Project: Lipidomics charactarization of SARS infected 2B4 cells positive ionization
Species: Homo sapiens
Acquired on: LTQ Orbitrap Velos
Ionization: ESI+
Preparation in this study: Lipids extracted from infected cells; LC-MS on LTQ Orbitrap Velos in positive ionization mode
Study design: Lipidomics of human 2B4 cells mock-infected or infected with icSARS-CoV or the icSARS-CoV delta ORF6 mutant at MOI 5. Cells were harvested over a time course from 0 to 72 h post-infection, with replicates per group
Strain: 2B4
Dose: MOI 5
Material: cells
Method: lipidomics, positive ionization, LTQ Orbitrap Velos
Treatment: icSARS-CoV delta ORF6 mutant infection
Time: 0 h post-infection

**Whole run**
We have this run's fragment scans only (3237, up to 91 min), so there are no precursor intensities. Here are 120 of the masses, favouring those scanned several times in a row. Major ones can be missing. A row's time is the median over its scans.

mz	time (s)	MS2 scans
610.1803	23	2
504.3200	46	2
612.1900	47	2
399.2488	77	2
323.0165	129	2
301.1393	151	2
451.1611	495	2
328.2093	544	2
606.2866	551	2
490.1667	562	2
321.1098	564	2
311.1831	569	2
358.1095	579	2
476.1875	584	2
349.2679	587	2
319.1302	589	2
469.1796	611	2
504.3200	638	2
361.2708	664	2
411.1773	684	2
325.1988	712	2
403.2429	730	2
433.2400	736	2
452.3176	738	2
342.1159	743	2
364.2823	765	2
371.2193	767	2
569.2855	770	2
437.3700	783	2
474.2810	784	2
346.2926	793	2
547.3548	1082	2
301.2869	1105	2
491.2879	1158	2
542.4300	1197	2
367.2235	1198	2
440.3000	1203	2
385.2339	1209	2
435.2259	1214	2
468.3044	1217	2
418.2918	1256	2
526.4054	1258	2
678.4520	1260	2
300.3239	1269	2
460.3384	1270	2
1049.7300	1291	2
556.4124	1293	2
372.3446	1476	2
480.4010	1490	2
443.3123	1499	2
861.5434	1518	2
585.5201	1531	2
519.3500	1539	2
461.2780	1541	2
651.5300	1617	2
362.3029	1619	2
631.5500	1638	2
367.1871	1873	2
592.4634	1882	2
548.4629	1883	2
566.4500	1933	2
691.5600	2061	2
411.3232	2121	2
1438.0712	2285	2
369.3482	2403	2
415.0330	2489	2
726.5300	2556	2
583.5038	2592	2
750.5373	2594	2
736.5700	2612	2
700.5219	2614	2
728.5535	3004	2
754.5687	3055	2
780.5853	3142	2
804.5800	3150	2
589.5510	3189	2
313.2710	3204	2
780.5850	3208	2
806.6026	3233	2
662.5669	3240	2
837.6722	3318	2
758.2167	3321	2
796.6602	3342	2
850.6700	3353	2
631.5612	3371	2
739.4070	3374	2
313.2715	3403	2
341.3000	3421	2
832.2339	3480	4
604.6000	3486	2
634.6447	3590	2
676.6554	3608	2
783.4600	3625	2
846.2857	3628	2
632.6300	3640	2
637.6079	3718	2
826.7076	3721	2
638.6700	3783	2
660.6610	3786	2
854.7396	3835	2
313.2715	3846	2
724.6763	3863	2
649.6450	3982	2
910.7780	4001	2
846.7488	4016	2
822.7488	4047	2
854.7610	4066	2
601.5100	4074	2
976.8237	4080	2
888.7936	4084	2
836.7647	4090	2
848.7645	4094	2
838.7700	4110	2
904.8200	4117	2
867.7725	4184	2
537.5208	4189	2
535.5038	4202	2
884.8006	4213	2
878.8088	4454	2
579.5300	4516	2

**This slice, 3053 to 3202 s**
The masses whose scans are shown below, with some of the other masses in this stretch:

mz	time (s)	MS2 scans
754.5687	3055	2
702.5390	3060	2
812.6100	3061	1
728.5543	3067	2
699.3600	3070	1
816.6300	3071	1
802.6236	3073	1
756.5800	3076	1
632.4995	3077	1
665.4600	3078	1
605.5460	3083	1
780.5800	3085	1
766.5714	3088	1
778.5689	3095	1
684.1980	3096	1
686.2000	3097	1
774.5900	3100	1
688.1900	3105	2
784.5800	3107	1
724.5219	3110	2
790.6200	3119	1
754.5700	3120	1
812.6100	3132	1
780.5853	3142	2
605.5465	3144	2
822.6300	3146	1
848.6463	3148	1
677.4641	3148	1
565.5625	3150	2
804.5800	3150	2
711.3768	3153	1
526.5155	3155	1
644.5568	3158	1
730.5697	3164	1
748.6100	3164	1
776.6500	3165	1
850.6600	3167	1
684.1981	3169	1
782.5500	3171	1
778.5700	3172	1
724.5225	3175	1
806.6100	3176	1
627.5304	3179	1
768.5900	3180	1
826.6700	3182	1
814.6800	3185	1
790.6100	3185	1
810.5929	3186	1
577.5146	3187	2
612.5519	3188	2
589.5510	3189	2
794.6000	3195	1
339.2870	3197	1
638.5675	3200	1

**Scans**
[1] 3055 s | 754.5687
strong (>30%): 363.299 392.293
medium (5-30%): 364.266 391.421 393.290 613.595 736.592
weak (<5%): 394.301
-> The ion is C43H81NO7P+. Class: Glycerophospholipids. A better scan would help confirm this.
Assigned peaks:
- 363.299: C20H44O3P+
- 392.293: C27H38NO+

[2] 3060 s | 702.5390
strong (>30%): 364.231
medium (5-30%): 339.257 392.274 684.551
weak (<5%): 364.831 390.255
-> Ion formula probably C39H77NO7P+. A better scan would help confirm this.

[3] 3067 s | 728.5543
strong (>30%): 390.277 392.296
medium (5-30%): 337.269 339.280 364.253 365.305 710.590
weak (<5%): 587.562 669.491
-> Ion formula probably C41H79NO7P+.

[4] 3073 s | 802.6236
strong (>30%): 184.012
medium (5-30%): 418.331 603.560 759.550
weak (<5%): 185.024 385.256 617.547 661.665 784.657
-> Ion formula probably C45H89NO8P+. A better scan would help confirm this.
Assigned peaks:
- 617.547: C40H73O4+

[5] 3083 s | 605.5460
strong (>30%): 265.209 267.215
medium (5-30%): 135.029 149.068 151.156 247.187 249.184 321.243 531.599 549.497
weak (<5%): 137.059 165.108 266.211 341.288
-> Ion formula probably C39H73O4+. A better scan would help confirm this.

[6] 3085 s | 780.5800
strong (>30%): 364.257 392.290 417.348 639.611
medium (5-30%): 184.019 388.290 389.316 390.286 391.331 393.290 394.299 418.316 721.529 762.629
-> Ion formula probably C45H83NO7P+. A better scan would help confirm this.
Assigned peaks:
- 364.257: C22H36O4+•
- 391.331: C22H48O3P+
- 392.290: C20H43NO4P+

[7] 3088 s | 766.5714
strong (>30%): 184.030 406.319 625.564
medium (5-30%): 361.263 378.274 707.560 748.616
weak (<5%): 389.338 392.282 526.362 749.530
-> Ion formula probably C44H81NO7P+. A better scan would help confirm this.
Assigned peaks:
- 378.274: C19H41NO4P+
- 625.564: C39H78O3P+

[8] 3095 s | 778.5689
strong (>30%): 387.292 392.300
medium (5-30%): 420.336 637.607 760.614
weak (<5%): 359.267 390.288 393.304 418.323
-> The ion is C45H81NO7P+. A better scan would help confirm this.

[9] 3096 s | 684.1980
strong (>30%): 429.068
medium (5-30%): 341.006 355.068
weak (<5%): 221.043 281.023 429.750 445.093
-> Reads as siloxane background ion. A better scan would help confirm this.

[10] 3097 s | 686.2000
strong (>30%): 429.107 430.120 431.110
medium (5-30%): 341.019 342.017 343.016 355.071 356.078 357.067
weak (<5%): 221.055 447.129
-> Reads as siloxane background ion. A better scan would help confirm this.

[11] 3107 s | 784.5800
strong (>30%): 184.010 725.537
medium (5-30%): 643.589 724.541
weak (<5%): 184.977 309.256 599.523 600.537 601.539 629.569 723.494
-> Ion formula probably C44H83NO8P+. A better scan would help confirm this.

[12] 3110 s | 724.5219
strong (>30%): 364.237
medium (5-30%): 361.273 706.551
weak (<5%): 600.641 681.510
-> Ion formula probably C41H75NO7P+. Class: Glycerophospholipids.
Assigned peaks:
- 361.273: C26H35N+•

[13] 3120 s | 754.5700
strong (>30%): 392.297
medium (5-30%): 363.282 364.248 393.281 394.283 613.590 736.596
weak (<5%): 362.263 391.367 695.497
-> The ion is C43H81NO7P+.

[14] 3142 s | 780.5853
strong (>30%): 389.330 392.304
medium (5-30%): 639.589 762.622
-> Ion formula probably C45H83NO7P+.

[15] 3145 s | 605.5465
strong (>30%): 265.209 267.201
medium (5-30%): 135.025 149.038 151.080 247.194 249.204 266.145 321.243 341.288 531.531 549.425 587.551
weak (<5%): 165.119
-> Ion formula probably C39H73O4+. A better scan would help confirm this.

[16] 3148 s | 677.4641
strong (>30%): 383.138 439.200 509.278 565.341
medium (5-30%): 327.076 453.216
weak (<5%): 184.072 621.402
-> Ion formula probably C43H66O4P+.
Assigned peaks:
- 327.076: C18H16O4P+
- 383.138: C22H24O4P+
- 439.200: C26H32O4P+
- 453.216: C27H34O4P+
- 509.278: C31H42O4P+
- 565.341: C35H50O4P+

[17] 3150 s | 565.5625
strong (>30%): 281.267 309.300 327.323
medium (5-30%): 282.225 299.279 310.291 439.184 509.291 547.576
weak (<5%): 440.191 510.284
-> The ion is C36H73N2O2+. A better scan would help confirm this. Much of the strong signal is not assigned to this ion.

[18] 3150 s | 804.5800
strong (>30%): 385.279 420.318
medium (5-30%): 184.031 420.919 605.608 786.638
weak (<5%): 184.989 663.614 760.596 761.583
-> Ion formula probably C47H83NO7P+.

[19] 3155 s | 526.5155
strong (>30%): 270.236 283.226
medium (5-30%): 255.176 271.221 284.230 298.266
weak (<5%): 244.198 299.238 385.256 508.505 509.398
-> The ion is C33H68NO3+. A better scan would help confirm this.

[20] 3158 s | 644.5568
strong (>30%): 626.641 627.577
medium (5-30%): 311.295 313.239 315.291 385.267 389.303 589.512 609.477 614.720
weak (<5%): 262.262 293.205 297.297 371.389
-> Ion formula probably C41H74NO4+. A better scan would help confirm this. Much of the strong signal is not assigned to this ion.

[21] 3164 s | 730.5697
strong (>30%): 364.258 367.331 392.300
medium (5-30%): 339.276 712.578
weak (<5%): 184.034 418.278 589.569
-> Ion formula probably C41H81NO7P+.
Assigned peaks:
- 364.258: C18H39NO4P+

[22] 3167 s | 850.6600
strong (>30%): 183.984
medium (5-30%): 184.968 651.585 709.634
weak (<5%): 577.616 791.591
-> Ion formula probably C50H93NO7P+. A better scan would help confirm this. Much of the strong signal is not assigned to this ion.

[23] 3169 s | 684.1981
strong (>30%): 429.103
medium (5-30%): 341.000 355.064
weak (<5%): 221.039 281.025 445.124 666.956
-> Reads as siloxane background ion. A better scan would help confirm this.

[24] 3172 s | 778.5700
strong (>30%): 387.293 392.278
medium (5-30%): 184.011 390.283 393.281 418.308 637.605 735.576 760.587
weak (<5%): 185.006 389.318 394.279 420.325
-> Ion formula probably C45H81NO7P+.
Assigned peaks:
- 392.278: C23H38NO4+
- 418.308: C29H40NO+

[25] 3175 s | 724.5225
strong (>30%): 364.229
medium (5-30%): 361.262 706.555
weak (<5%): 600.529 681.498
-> The ion is C41H75NO7P+. Class: Glycerophospholipids. A better scan would help confirm this.

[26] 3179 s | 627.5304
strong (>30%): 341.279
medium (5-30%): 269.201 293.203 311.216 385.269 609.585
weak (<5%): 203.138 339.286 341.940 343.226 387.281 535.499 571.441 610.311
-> Ion formula probably C41H71O4+. A better scan would help confirm this. Much of the strong signal is not assigned to this ion.

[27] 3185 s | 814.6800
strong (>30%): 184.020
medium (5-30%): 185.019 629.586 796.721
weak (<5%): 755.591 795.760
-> Ion formula probably C47H94N2O6P+. What was isolated is the M+1 isotope of that ion.

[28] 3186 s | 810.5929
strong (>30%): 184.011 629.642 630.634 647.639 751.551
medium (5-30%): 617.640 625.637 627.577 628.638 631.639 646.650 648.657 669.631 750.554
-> Ion formula probably C46H85NO8P+.

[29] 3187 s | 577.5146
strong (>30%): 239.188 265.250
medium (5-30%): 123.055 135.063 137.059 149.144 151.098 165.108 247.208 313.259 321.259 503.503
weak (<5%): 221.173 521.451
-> Ion formula probably C37H69O4+.

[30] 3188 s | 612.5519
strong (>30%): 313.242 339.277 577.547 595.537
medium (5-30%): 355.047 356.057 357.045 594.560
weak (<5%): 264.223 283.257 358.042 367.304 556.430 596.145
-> Ion formula probably C37H74NO5+. A better scan would help confirm this.

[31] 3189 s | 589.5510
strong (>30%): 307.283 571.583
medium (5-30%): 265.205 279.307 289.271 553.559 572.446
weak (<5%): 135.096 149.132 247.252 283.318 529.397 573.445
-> The ion is C39H73O3+. A better scan would help confirm this. Much of the strong signal is not assigned to this ion.

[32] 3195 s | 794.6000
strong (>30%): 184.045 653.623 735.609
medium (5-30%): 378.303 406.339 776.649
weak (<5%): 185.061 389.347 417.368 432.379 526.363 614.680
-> Ion formula probably C46H85NO7P+. A better scan would help confirm this.

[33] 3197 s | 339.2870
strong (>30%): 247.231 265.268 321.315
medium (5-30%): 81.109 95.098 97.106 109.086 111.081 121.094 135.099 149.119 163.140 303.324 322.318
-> The ion is C21H39O3+. A better scan would help confirm this. Much of the strong signal is not assigned to this ion.

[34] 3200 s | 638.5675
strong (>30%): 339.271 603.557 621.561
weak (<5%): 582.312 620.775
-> Ion formula probably C39H76NO5+. A better scan would help confirm this.

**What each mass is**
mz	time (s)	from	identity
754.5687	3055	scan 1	probably C43H81NO7P+
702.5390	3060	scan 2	tentatively C39H77NO7P+
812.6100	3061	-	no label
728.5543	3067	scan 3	tentatively C41H79NO7P+
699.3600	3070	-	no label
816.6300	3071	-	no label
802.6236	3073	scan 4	tentatively C45H89NO8P+
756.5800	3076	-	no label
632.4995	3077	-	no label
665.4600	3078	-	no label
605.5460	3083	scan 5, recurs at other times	tentatively C39H73O4+ (perhaps background, or a peak's tail)
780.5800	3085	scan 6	tentatively C45H83NO7P+
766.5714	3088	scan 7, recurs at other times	tentatively C44H81NO7P+ (perhaps background, or a peak's tail)
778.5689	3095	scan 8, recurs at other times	probably C45H81NO7P+ (perhaps background, or a peak's tail)
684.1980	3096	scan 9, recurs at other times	probably a siloxane background ion (perhaps background, or a peak's tail)
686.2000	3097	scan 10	probably a siloxane background ion
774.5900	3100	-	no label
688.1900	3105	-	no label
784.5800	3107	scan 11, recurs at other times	tentatively C44H83NO8P+ (perhaps background, or a peak's tail)
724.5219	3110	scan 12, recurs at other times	tentatively C41H75NO7P+ (perhaps background, or a peak's tail)
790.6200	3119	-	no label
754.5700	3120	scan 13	probably C43H81NO7P+
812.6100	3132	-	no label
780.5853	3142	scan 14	tentatively C45H83NO7P+
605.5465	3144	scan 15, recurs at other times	tentatively C39H73O4+ (perhaps background, or a peak's tail)
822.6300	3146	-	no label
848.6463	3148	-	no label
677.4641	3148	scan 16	tentatively C43H66O4P+
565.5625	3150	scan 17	probably C36H73N2O2+ (the spectrum may be mixed)
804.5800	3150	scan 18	tentatively C47H83NO7P+
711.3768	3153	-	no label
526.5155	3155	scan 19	probably C33H68NO3+
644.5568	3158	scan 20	tentatively C41H74NO4+ (the spectrum may be mixed)
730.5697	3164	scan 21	tentatively C41H81NO7P+
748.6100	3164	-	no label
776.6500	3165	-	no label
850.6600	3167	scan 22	tentatively C50H93NO7P+ (the spectrum may be mixed)
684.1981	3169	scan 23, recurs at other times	probably a siloxane background ion (perhaps background, or a peak's tail)
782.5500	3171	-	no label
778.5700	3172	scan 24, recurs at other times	tentatively C45H81NO7P+ (perhaps background, or a peak's tail)
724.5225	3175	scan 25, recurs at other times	probably C41H75NO7P+ (perhaps background, or a peak's tail)
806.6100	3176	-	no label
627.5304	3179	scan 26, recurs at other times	tentatively C41H71O4+ (the spectrum may be mixed) (perhaps background, or a peak's tail)
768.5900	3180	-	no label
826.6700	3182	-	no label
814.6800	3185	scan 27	perhaps an isotope peak of C47H94N2O6P+
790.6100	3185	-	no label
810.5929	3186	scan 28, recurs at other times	tentatively C46H85NO8P+ (perhaps background, or a peak's tail)
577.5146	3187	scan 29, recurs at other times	tentatively C37H69O4+ (perhaps background, or a peak's tail)
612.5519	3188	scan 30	tentatively C37H74NO5+
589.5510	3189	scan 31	probably C39H73O3+ (the spectrum may be mixed)
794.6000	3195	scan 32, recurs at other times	tentatively C46H85NO7P+ (perhaps background, or a peak's tail)
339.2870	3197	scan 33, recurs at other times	probably C21H39O3+ (the spectrum may be mixed) (perhaps background, or a peak's tail)
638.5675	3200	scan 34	tentatively C39H76NO5+